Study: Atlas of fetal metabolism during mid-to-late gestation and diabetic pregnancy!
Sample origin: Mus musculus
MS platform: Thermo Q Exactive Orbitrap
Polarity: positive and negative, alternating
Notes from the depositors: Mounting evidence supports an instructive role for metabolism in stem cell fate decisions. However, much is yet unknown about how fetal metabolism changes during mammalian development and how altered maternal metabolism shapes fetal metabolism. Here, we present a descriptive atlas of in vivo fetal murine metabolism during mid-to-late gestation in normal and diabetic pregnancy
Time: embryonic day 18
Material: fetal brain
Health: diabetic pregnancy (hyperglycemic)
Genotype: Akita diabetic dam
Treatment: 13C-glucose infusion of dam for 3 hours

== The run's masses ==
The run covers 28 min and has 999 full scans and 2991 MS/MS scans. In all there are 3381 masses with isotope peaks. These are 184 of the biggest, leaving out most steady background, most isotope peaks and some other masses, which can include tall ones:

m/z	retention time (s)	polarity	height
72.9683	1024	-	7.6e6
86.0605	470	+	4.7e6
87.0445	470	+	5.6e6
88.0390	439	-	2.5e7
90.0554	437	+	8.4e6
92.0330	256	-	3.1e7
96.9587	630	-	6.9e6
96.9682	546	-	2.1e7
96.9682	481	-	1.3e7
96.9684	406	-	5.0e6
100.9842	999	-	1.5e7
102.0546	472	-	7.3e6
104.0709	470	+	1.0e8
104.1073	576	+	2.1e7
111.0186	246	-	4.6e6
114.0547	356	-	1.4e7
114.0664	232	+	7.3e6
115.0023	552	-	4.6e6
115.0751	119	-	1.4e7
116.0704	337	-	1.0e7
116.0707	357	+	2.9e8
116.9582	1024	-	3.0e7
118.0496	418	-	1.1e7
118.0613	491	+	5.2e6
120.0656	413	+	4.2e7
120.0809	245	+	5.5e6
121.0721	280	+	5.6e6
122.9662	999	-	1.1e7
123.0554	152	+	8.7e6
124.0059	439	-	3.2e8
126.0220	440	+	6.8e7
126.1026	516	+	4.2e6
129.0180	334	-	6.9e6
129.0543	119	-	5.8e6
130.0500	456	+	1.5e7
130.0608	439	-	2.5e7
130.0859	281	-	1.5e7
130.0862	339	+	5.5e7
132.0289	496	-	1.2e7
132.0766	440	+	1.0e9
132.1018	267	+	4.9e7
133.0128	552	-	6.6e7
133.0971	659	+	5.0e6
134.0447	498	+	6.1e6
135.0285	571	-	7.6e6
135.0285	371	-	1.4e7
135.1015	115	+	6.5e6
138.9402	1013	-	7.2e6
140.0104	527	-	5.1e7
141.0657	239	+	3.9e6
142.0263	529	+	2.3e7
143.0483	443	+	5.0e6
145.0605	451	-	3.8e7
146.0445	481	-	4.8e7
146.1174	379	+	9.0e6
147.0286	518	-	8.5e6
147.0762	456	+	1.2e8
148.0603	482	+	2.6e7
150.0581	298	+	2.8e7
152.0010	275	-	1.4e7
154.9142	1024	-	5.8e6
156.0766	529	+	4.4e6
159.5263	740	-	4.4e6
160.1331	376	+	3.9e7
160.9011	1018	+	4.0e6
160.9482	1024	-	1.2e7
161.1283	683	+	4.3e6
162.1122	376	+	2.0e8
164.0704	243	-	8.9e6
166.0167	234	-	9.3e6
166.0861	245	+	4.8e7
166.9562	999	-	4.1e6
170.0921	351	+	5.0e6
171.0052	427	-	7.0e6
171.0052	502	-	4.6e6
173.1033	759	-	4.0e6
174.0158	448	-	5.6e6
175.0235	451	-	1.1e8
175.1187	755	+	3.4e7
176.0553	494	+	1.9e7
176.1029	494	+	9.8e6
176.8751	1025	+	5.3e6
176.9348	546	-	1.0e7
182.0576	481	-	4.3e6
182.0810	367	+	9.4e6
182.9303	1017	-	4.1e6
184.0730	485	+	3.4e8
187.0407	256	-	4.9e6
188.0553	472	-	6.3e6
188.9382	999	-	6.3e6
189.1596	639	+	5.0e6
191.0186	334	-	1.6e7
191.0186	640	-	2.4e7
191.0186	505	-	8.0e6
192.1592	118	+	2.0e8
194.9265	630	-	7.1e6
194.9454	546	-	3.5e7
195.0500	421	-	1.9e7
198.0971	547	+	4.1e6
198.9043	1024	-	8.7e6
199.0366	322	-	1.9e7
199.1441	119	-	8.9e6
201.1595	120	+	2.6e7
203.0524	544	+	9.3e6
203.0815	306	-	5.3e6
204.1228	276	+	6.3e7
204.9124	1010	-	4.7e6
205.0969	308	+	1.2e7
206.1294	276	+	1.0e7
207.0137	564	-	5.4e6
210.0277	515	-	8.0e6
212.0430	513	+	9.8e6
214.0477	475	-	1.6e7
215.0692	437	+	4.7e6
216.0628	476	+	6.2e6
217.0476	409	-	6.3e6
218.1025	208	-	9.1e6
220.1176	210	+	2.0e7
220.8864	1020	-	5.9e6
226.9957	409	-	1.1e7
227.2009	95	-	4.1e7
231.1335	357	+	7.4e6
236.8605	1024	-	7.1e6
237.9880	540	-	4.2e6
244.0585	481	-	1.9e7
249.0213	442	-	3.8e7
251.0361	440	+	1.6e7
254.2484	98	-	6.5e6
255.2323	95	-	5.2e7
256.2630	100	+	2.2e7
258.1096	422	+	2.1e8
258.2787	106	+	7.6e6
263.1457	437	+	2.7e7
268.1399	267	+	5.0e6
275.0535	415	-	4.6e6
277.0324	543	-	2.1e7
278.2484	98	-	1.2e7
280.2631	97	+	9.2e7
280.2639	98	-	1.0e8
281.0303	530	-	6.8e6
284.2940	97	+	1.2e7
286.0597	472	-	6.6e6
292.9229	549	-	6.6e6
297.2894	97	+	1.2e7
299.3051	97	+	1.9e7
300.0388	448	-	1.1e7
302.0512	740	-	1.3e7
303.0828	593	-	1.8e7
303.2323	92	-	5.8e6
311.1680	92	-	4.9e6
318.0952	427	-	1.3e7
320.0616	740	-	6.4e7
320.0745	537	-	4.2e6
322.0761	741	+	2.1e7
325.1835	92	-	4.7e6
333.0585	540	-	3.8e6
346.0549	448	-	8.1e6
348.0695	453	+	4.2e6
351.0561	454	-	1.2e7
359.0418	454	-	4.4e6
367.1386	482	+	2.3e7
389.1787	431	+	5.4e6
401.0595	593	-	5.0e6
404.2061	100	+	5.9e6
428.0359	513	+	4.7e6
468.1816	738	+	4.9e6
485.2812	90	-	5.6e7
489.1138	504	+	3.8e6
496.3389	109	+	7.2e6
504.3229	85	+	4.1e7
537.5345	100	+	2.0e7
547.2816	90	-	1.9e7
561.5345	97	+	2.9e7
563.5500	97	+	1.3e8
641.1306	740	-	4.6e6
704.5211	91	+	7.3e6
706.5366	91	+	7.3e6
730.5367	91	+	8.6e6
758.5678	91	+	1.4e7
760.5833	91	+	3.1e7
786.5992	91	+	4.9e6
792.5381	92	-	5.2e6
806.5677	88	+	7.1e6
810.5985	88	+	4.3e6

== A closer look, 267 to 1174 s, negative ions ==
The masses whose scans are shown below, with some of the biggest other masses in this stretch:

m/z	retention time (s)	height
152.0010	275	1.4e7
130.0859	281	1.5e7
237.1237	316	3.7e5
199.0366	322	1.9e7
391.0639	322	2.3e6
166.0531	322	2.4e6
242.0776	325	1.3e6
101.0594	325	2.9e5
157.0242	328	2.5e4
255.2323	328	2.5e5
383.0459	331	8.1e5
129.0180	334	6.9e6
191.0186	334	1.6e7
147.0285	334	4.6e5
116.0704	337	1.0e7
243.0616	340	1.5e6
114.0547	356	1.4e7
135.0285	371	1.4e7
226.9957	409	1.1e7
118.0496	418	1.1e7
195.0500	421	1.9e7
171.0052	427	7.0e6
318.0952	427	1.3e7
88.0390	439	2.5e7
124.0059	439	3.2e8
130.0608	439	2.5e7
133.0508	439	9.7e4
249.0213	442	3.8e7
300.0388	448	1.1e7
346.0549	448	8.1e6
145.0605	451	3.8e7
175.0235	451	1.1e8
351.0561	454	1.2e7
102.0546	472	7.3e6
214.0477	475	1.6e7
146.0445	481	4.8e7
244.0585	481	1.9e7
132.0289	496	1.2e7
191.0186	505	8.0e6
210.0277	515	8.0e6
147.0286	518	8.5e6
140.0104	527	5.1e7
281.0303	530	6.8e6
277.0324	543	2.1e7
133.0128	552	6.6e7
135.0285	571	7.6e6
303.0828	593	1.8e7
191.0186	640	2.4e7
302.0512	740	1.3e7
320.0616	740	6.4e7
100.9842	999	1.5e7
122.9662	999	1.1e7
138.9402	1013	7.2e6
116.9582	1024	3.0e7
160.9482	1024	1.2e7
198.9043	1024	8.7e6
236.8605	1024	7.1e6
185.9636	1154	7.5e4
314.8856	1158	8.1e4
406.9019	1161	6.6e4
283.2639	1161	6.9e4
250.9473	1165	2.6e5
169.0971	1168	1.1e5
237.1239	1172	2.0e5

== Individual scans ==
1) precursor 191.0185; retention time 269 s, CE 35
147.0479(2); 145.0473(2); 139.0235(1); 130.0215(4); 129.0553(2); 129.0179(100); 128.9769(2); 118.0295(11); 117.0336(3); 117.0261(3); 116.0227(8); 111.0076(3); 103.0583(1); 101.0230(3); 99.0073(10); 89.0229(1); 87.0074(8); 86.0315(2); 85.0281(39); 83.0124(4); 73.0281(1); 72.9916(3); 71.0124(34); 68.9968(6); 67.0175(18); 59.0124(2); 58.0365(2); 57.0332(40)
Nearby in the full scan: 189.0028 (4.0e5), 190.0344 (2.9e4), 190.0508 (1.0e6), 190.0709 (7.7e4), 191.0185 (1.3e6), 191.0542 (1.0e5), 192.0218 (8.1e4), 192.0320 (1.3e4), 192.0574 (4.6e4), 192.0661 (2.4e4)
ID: Composition C6H7O7-; not identified further.

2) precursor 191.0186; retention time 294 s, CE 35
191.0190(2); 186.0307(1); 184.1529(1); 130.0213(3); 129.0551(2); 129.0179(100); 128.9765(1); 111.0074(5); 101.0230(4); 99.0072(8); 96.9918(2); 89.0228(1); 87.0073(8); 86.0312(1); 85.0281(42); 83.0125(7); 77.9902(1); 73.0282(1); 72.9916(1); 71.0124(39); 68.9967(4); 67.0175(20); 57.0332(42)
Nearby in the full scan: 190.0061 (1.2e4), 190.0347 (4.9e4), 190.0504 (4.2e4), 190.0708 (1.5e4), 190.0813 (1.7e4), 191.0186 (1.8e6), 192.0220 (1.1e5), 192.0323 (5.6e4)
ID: Composition C6H7O7-; not identified further.

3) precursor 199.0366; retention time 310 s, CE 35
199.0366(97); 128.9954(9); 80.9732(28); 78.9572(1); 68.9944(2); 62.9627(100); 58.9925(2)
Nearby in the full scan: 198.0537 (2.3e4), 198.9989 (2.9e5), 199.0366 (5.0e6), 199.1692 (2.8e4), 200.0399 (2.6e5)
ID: Tentative composition C5H12O6P-.

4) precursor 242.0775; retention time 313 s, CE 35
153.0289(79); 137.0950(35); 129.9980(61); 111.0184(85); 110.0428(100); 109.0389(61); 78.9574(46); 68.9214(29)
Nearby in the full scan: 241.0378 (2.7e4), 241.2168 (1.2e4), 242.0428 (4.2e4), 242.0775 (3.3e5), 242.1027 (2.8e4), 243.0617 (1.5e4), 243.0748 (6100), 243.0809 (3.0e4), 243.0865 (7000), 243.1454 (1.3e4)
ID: Ion C9H12N3O5-, likely [M-H]- of C9H13N3O5; structure open. Some main peaks are unassigned, so the spectrum may be mixed.

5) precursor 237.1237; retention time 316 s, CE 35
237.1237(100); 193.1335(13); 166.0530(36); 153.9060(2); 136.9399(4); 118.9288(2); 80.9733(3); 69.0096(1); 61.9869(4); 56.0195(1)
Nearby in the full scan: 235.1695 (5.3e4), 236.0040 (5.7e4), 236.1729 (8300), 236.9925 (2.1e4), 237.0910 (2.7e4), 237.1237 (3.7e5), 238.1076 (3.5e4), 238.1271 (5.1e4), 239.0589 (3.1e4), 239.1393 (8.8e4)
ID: Neutral losses: CO2 to 193.1335. Tentative composition C12H17N2O3-. A better scan would help confirm this.

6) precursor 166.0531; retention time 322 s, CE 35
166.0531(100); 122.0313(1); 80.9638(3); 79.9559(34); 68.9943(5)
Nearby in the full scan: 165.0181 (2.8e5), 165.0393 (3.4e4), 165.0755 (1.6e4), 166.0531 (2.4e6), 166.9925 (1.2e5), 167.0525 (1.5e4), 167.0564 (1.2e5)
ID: Likely inorganic or metal-containing ion. A better scan would help confirm this.

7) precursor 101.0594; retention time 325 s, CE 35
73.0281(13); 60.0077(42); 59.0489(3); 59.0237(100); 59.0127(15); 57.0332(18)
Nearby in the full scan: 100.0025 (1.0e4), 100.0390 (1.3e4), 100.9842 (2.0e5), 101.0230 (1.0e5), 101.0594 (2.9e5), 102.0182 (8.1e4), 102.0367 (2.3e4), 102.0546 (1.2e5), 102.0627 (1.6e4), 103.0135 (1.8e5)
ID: No formula scored well. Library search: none. The spectrum may be mixed.

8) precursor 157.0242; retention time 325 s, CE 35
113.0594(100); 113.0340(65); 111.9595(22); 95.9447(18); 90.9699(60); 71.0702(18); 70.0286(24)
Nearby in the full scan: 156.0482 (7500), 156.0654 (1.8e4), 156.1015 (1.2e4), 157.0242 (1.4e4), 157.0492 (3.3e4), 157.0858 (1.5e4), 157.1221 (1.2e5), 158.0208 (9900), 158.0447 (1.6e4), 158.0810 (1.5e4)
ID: Neutral losses: CO2 to 113.0340. Tentative composition C5H5N2O4-. A better scan would help confirm this. The spectrum may be mixed.

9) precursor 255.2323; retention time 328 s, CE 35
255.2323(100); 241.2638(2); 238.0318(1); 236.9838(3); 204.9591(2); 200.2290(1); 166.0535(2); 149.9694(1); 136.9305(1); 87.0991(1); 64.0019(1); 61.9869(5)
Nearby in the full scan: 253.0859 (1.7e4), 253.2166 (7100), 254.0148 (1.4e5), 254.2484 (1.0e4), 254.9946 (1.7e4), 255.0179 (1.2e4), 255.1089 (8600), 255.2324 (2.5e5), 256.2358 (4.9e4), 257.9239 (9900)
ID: Tentative composition C16H31O2-.

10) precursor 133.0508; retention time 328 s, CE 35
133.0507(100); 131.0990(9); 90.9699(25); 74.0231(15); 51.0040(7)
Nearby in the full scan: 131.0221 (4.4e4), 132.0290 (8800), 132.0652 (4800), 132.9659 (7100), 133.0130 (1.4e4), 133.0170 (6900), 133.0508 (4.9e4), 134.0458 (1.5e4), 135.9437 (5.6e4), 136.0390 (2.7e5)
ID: Tentative composition C5H9O4-.

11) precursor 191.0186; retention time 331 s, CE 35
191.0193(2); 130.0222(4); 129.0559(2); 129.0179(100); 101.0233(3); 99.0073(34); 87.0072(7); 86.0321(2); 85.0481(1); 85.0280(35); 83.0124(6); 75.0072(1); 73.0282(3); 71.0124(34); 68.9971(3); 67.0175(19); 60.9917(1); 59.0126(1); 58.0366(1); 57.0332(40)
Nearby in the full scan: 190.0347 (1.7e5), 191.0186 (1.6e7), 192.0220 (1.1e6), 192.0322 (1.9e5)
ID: Tentative composition C6H7O7-. A better scan would help confirm this.

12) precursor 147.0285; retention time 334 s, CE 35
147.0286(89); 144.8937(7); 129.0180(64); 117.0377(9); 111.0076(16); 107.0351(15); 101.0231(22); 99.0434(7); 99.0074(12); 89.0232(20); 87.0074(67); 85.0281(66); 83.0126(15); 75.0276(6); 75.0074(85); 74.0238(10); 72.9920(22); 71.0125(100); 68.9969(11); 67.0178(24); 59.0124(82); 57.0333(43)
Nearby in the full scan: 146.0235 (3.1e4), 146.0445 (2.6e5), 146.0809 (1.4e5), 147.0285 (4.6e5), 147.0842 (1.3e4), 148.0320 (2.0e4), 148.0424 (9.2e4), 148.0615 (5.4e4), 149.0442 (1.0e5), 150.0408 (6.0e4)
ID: Neutral losses: H2O to 129.0180, 2 H2O to 111.0076, CH2O2 to 101.0231, C2H4O2 to 87.0074. Composition C5H7O5-; not identified further.

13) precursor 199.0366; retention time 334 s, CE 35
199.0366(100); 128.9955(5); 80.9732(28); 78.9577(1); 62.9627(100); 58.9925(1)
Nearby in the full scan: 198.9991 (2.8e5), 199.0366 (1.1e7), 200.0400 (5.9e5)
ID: Tentative composition C5H12O6P-.

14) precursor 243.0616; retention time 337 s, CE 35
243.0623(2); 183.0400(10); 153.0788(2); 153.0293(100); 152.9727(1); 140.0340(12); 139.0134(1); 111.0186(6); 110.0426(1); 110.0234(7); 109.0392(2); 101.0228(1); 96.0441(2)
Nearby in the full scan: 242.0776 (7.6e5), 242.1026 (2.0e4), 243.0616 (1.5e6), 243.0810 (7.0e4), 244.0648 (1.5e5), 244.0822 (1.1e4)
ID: Neutral losses: C2H4O2 to 183.0400. Composition C9H11N2O6-; not identified further.

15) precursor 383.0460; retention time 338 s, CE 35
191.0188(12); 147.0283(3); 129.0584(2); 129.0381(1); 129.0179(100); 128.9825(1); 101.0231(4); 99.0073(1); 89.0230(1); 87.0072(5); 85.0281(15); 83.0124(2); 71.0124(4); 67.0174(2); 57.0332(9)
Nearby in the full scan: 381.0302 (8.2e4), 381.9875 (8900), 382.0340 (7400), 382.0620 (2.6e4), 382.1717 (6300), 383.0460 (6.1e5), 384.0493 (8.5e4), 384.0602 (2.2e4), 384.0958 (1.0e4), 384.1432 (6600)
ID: Composition C12H15O14-; not identified further. Another ion of the same compound would help confirm this.

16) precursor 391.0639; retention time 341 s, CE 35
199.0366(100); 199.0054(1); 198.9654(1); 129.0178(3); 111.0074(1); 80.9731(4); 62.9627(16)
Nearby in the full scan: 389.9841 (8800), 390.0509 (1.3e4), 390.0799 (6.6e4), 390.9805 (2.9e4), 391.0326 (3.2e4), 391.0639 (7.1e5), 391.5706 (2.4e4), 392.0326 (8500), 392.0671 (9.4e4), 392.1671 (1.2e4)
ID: Ranked ion formulas (unconfirmed): C12H16N4O9P- 0.13. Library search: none.

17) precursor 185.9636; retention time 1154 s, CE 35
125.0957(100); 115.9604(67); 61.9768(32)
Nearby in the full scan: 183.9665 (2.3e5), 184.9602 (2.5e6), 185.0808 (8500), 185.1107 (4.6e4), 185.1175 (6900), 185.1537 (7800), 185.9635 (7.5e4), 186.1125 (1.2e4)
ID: Likely inorganic or metal-containing ion. A better scan would help confirm this.

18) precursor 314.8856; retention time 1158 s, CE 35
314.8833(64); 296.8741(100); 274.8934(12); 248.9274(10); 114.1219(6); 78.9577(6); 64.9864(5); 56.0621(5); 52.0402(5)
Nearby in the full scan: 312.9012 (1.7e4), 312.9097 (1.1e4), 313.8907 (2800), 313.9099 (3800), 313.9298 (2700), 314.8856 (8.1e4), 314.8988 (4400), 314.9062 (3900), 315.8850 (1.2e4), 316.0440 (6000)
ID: Likely inorganic or metal-containing ion. A better scan would help confirm this.

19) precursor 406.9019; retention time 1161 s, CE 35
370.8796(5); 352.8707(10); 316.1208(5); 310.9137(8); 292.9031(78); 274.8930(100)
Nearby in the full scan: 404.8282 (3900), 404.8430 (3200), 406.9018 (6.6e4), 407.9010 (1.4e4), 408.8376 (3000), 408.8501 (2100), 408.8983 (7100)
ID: Likely inorganic or metal-containing ion.

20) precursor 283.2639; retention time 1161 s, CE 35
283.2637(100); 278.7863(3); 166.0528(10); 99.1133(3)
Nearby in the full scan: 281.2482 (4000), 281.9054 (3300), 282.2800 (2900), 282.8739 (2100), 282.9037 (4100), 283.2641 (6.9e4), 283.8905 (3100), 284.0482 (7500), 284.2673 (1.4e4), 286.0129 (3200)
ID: Composition C18H35O2-; not identified further.

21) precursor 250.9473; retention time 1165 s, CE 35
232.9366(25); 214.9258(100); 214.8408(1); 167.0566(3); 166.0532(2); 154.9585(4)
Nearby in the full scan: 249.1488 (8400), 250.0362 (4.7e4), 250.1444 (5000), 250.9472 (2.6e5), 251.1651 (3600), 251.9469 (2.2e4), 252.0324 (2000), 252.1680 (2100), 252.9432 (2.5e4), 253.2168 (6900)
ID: Likely inorganic or metal-containing ion.

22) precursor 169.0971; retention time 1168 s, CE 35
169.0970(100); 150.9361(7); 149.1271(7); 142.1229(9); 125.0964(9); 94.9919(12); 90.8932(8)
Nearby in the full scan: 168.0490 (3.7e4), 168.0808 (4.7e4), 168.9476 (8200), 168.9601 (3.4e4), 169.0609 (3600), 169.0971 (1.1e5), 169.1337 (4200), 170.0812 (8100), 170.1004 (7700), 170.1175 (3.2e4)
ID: Composition C8H13N2O2-; not identified further. A better scan would help confirm this.

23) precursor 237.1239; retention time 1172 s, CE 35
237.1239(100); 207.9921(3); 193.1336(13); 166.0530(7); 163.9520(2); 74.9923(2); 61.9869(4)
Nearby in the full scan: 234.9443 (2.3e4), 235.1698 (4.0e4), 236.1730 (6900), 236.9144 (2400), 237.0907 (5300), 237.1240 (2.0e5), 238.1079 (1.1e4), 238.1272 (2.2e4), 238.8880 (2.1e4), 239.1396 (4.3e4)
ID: Neutral losses: CO2 to 193.1336. Tentative composition C12H17N2O3-. A better scan would help confirm this.

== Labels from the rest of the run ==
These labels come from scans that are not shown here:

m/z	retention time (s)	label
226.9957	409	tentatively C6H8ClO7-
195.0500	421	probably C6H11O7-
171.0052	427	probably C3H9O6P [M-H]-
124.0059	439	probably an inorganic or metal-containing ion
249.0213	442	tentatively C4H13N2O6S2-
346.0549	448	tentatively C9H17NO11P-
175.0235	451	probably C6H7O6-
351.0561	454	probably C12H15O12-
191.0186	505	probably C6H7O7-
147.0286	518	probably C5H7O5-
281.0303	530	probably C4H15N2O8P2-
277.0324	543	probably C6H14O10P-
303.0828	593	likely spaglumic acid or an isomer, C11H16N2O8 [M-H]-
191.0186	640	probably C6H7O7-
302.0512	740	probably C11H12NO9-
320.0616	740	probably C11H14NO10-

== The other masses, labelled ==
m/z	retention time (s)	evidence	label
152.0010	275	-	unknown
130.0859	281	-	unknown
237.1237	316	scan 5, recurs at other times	tentatively C12H17N2O3- (perhaps background, or a peak's tail)
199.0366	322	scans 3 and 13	tentatively C5H12O6P-
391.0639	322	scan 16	unknown
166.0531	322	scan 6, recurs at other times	probably an inorganic or metal-containing ion (perhaps background, or a peak's tail)
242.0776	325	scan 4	probably C9H13N3O5 [M-H]- (the spectrum may be mixed)
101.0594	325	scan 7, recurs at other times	unknown (perhaps background, or a peak's tail)
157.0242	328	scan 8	tentatively C5H5N2O4- (the spectrum may be mixed)
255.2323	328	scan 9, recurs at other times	tentatively C16H31O2- (perhaps background, or a peak's tail)
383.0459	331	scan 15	probably C12H15O14-
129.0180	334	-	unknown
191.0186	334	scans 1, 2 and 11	probably C6H7O7-
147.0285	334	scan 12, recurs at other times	probably C5H7O5- (perhaps background, or a peak's tail)
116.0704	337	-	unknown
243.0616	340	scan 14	probably C9H11N2O6-
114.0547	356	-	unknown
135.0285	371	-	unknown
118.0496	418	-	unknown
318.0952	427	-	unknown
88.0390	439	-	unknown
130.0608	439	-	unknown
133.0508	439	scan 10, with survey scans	probably an isotope peak of 131.0531, and not the ion that its scan alone suggests
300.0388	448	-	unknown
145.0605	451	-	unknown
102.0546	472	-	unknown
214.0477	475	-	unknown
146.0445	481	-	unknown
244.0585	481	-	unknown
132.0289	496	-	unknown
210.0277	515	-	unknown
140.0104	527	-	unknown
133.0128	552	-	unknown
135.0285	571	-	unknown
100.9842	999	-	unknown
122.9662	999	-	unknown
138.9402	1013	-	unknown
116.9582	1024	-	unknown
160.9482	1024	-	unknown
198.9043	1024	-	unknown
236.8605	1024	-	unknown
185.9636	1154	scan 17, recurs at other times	probably an inorganic or metal-containing ion (perhaps background, or a peak's tail)
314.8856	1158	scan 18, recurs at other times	probably an inorganic or metal-containing ion (perhaps background, or a peak's tail)
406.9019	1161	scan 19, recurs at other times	probably an inorganic or metal-containing ion (perhaps background, or a peak's tail)
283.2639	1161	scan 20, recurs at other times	probably C18H35O2- (perhaps background, or a peak's tail)
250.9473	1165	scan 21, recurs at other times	probably an inorganic or metal-containing ion (perhaps background, or a peak's tail)
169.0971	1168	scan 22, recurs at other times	probably C8H13N2O2- (perhaps background, or a peak's tail)
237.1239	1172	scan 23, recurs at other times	tentatively C12H17N2O3- (perhaps background, or a peak's tail)